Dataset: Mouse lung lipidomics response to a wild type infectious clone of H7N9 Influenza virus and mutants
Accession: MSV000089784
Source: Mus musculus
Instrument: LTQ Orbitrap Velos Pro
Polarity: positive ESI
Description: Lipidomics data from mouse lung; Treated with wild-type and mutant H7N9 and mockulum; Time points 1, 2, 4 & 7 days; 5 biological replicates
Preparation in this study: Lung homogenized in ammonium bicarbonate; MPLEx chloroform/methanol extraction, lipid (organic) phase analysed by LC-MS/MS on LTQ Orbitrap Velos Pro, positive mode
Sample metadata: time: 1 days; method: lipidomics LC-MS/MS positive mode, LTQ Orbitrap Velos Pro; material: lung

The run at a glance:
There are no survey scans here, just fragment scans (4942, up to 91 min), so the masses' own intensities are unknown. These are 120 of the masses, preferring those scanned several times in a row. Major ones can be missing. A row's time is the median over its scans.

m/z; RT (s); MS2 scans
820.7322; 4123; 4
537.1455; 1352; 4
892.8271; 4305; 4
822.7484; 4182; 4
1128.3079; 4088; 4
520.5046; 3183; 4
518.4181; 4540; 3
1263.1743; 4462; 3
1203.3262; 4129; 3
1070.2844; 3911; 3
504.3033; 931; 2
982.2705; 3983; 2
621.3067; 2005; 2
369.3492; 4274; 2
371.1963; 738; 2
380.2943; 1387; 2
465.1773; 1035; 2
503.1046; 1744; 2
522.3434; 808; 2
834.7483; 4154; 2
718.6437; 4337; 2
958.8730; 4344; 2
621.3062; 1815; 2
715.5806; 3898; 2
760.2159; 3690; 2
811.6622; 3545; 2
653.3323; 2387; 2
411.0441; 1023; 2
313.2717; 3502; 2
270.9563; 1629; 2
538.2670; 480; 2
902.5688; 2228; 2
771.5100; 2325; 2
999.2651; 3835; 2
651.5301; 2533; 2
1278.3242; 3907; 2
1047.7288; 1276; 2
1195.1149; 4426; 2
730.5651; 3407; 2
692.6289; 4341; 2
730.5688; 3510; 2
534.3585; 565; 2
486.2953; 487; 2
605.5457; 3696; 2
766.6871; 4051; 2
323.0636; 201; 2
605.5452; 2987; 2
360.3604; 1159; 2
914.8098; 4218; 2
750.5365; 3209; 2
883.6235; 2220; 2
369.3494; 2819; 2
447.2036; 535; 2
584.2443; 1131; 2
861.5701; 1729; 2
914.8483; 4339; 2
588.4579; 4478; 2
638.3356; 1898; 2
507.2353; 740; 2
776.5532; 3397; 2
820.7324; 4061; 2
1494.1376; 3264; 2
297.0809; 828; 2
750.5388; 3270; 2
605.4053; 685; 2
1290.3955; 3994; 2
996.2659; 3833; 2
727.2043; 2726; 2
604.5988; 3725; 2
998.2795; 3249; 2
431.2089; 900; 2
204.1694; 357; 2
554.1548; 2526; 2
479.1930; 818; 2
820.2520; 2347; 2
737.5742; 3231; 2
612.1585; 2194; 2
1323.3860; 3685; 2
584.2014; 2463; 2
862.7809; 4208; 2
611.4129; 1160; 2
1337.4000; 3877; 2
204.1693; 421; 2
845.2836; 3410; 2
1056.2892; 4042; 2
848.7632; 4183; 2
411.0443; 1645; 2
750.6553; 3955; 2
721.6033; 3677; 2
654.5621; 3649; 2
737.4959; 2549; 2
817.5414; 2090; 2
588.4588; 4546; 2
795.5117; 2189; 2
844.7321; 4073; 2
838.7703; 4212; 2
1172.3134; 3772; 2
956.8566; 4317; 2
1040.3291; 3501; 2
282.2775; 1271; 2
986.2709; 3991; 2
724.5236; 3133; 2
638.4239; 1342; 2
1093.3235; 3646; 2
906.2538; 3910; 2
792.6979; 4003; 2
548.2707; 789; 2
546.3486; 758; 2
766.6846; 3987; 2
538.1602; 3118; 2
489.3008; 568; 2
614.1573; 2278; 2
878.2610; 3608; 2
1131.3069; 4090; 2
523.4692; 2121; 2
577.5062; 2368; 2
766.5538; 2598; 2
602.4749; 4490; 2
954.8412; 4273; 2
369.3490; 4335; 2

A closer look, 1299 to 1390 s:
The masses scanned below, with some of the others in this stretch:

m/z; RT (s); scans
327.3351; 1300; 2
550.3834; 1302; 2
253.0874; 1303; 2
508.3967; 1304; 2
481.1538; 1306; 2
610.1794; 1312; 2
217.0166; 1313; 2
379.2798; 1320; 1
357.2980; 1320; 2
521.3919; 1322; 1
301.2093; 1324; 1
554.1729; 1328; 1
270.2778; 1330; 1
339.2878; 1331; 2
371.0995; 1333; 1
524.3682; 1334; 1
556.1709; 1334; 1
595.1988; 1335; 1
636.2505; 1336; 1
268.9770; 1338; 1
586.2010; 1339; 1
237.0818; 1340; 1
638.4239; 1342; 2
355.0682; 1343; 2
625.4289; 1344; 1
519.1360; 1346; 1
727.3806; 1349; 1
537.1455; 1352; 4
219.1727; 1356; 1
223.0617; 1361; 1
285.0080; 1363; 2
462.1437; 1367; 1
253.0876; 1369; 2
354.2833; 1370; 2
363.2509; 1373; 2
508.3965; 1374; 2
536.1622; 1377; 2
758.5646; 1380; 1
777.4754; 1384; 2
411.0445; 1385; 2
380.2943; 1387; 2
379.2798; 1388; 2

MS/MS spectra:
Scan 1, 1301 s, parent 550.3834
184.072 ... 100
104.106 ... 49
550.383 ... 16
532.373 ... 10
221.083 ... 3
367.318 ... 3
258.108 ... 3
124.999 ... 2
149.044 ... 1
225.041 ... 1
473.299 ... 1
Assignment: Lipid: LPC 20:1 (C28H56NO7P, [M+H]+).
Fragment ions: 104.106: C5H14NO+ | 184.072: C5H15NO4P+ | 532.373: C28H55NO6P+ (loss of H2O) | 550.383: C28H57NO7P+ (precursor)

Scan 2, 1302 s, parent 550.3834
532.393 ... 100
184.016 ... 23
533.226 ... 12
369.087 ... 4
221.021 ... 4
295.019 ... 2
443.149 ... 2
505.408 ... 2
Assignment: The ion is C28H57NO7P+. This scan alone may not settle the call. Some main peaks are unassigned, so the spectrum may be mixed.

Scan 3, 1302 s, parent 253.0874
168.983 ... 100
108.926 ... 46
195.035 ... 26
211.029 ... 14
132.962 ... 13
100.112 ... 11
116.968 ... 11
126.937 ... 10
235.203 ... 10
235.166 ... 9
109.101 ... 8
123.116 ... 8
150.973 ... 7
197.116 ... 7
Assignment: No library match. No confident formula. Fragments with one fitting formula: 123.116 C9H15+, 109.101 C8H13+.

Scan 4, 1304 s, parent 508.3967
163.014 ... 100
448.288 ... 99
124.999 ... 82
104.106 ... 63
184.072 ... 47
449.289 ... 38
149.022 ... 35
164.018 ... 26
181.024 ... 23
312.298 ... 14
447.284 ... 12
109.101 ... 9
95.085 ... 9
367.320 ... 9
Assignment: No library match. No confident formula. Fragments with one fitting formula: 109.101 C8H13+, 104.106 C5H14NO+, 95.085 C7H11+. Possible markers: 104.106 (choline).

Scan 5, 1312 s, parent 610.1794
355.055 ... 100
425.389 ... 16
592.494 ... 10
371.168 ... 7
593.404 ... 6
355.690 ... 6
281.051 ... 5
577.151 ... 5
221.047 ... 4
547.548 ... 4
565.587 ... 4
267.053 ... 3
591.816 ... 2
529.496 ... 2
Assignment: Reads as siloxane background ion. This scan alone may not settle the call. Estimated probability 0.93.

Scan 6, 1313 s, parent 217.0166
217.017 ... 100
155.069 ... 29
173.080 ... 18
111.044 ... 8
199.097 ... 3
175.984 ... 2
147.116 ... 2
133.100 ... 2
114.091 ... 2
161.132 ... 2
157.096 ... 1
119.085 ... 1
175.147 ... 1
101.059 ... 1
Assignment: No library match. No confident formula. Fragments with one fitting formula: 111.044 C6H7O2+.

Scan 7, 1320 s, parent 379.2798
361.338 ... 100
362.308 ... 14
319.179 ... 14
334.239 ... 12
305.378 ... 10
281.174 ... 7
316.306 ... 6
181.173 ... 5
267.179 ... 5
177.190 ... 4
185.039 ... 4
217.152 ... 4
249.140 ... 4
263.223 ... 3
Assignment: The ion is C21H40NaO4+. Another ion of the same compound would help confirm this. Some main peaks are unassigned, so the spectrum may be mixed.

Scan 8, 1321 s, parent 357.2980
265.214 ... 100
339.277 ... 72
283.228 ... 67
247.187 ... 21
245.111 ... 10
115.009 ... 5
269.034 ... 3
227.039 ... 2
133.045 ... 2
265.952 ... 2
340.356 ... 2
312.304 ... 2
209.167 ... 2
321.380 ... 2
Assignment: The ion is C21H41O4+. This scan alone may not settle the call. Some main peaks are unassigned, so the spectrum may be mixed.

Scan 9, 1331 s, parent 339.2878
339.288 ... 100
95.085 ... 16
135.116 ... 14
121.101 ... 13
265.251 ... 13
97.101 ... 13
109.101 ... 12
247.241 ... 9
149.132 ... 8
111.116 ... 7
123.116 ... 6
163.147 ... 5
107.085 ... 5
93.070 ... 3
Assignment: Likely formula C21H40O4 ([M+H-H2O]+, ion C21H39O3+). Estimated probability 0.84.
Fragment ions: 93.070: C7H9+ | 95.085: C7H11+ | 97.101: C7H13+ | 107.085: C8H11+ | 109.101: C8H13+ | 111.116: C8H15+ | 121.101: C9H13+ | 123.116: C9H15+ | 135.116: C10H15+ | 149.132: C11H17+ | 163.147: C12H19+ | 247.241: C18H31+ (loss of C3H8O3) | 265.251: C18H33O+ (loss of C3H6O2) | 339.288: C21H39O3+ (precursor)

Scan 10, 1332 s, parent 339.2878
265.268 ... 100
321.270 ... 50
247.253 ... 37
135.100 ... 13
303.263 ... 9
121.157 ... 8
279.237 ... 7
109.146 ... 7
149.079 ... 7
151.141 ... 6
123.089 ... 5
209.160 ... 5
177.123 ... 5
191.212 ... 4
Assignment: The ion is C21H39O3+. This scan alone may not settle the call. Some main peaks are unassigned, so the spectrum may be mixed.

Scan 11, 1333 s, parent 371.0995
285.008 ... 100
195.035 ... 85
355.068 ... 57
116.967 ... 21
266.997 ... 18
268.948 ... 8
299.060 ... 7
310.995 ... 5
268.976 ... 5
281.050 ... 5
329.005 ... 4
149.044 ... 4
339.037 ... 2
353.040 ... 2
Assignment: Reads as siloxane background ion. Estimated probability 0.95.

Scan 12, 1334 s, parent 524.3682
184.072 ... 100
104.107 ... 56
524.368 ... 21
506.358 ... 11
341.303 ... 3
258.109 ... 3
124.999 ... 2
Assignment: LPC 18:0, C26H54NO7P, [M+H]+; lysophosphatidylcholine by its class-specific fragments.
Fragment ions: 104.107: C5H14NO+ | 184.072: C5H15NO4P+ | 506.358: C26H53NO6P+ (loss of H2O) | 524.368: C26H55NO7P+ (precursor)

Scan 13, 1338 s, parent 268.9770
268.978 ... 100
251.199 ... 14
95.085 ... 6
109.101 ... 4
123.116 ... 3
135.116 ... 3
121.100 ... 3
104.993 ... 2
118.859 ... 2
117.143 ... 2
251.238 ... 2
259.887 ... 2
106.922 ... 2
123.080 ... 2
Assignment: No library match. No confident formula.

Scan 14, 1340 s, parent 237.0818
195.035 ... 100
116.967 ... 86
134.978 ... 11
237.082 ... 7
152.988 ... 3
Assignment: Reads as inorganic or metal-containing ion. Estimated probability 0.93.

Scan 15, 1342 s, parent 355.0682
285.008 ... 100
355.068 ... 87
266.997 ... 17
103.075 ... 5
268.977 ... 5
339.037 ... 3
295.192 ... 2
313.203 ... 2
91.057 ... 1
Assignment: Reads as siloxane background ion. Estimated probability 0.95.

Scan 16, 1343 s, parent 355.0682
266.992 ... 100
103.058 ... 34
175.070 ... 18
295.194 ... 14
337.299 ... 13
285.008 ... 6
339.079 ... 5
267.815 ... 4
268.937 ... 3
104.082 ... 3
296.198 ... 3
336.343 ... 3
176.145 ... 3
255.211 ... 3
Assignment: Reads as siloxane background ion. This scan alone may not settle the call. Estimated probability 0.93.

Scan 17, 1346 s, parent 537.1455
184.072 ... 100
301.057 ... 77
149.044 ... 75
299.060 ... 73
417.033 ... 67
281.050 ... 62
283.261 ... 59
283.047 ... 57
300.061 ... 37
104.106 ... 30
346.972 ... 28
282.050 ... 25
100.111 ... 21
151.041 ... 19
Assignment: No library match. No confident formula. Fragments with one fitting formula: 149.044 C5H9O5+, 104.106 C5H14NO+, 100.111 C6H14N+. Possible markers: 104.106 (choline).

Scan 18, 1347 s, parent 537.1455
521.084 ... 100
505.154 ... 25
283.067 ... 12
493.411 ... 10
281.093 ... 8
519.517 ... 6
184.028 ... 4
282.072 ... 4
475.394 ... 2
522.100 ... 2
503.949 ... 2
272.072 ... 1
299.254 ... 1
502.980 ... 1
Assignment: Reads as siloxane background ion. This scan alone may not settle the call. Estimated probability 0.93.

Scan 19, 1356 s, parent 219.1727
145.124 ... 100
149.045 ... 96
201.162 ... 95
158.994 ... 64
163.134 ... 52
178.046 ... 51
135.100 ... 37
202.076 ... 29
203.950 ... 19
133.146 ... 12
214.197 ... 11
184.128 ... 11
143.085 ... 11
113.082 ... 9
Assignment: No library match. No confident formula. Losses from the precursor: H2O to 201.162.

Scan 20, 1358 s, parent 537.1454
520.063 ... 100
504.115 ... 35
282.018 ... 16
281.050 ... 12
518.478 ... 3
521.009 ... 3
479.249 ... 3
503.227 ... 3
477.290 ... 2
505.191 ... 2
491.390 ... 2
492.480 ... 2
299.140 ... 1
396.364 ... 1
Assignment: Reads as siloxane background ion. This scan alone may not settle the call. Estimated probability 0.93.

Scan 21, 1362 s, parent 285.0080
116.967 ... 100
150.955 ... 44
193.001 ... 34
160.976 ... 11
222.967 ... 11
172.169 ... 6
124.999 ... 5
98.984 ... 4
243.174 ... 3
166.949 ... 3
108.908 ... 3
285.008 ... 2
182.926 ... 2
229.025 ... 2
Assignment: Reads as inorganic or metal-containing ion. Estimated probability 0.80.

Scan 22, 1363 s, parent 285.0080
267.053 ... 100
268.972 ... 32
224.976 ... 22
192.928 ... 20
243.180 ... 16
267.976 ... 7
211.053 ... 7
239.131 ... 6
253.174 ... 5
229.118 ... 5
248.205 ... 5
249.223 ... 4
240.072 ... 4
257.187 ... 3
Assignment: Reads as inorganic or metal-containing ion. This scan alone may not settle the call. Estimated probability 0.78.

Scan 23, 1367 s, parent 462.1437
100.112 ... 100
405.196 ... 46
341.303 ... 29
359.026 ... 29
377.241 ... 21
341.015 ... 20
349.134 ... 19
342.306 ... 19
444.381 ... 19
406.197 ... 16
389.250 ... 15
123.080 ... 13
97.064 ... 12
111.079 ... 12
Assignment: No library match. No confident formula. Fragments with one fitting formula: 123.080 C8H11O+, 100.112 C6H14N+.

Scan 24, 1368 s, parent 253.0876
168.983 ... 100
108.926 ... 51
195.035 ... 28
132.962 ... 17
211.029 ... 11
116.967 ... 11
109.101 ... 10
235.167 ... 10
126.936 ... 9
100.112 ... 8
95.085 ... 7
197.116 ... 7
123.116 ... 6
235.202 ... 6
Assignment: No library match. No confident formula. Fragments with one fitting formula: 123.116 C9H15+, 109.101 C8H13+, 95.085 C7H11+.

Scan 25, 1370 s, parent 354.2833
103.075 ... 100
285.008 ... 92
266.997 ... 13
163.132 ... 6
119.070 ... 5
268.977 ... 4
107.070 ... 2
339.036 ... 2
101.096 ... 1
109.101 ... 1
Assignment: Ion formula probably C17H40NO6+. Some main peaks are unassigned, so the spectrum may be mixed.

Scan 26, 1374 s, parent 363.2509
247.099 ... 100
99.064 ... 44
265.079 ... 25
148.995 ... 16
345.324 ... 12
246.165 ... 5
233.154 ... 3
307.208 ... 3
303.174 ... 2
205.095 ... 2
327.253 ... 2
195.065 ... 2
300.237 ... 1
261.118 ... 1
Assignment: The ion is C22H35O4+. This scan alone may not settle the call. Some main peaks are unassigned, so the spectrum may be mixed.

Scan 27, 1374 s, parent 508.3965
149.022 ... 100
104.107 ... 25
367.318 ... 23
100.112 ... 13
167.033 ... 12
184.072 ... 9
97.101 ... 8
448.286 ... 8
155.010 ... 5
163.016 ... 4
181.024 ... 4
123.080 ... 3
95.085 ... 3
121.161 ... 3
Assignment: Ion formula probably C30H54NO5+. This scan alone may not settle the call. Estimated probability 0.69.
Fragment ions: 97.101: C7H13+ | 100.112: C6H14N+ | 104.107: C5H14NO+ | 149.022: C8H5O3+ | 167.033: C8H7O4+ | 367.318: C23H43O3+

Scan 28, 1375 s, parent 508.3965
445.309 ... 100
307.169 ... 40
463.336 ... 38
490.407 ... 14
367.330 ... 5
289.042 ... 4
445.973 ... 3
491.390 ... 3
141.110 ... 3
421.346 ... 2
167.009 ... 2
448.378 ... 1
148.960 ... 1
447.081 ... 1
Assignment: Ion formula probably C30H54NO5+. This scan alone may not settle the call. Some main peaks are unassigned, so the spectrum may be mixed.

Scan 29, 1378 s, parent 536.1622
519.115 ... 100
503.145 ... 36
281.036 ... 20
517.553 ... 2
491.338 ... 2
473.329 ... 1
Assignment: Reads as siloxane background ion. This scan alone may not settle the call. Estimated probability 0.93.

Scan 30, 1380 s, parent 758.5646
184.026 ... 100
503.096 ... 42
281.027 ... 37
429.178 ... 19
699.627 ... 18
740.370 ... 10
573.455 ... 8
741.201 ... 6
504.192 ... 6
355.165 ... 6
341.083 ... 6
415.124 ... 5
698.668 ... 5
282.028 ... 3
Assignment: Ion formula probably C42H81NO8P+. Some main peaks are unassigned, so the spectrum may be mixed.

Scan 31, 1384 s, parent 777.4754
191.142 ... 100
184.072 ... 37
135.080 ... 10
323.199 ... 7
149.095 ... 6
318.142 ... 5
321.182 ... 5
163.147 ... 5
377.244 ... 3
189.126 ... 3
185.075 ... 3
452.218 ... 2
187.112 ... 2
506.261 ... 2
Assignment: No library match. No confident formula. Fragments with one fitting formula: 149.095 C10H13O+, 135.080 C9H11O+.

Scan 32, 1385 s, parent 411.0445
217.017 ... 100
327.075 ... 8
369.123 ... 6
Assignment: Reads as inorganic or metal-containing ion. This scan alone may not settle the call. Estimated probability 0.78.

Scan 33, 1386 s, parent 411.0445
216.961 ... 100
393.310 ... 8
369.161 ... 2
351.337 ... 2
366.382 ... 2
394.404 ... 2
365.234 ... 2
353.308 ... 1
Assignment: Reads as inorganic or metal-containing ion. Estimated probability 0.80.

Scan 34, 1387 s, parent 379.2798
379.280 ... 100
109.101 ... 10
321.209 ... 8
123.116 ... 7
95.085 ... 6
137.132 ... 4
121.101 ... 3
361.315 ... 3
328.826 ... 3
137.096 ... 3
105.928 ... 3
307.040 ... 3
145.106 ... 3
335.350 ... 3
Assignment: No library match. No confident formula. Fragments with one fitting formula: 137.132 C10H17+, 137.096 C9H13O+, 123.116 C9H15+, 121.101 C9H13+, 109.101 C8H13+, 95.085 C7H11+.

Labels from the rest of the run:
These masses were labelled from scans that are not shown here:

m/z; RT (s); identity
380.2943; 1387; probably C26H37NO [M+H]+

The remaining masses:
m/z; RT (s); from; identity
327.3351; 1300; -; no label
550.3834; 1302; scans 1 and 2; LPC 20:1, C28H56NO7P [M+H]+
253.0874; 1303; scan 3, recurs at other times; no label (perhaps background, or a peak's tail)
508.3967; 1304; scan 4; no label
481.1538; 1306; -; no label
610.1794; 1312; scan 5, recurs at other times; probably a siloxane background ion (perhaps background, or a peak's tail)
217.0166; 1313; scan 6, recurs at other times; no label (perhaps background, or a peak's tail)
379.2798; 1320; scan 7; probably C21H40NaO4+ (the spectrum may be mixed)
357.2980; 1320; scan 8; probably C21H41O4+ (the spectrum may be mixed)
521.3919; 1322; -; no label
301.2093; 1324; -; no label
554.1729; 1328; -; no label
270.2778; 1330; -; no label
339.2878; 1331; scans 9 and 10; probably C21H40O4 [M+H-H2O]+
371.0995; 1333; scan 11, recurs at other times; probably a siloxane background ion (perhaps background, or a peak's tail)
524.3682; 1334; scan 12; LPC 18:0, C26H54NO7P [M+H]+
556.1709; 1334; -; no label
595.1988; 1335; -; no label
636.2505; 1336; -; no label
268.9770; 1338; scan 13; no label
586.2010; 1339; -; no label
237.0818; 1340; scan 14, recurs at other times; probably an inorganic or metal-containing ion (perhaps background, or a peak's tail)
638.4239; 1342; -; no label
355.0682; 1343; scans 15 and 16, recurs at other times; probably a siloxane background ion (perhaps background, or a peak's tail)
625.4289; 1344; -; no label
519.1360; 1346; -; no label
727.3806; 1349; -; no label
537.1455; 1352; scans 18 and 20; probably a siloxane background ion
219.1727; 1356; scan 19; no label
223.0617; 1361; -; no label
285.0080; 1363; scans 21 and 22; probably an inorganic or metal-containing ion
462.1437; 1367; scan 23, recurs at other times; no label (perhaps background, or a peak's tail)
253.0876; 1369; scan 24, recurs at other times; no label (perhaps background, or a peak's tail)
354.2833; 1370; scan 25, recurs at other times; tentatively C17H40NO6+ (the spectrum may be mixed) (perhaps background, or a peak's tail)
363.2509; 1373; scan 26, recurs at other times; probably C22H35O4+ (the spectrum may be mixed) (perhaps background, or a peak's tail)
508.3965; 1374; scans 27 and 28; tentatively C30H54NO5+
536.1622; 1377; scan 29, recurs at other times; probably a siloxane background ion (perhaps background, or a peak's tail)
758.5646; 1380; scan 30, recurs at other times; tentatively C42H81NO8P+ (the spectrum may be mixed) (perhaps background, or a peak's tail)
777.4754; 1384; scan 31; no label
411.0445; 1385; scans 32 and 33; probably an inorganic or metal-containing ion
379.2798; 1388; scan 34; no label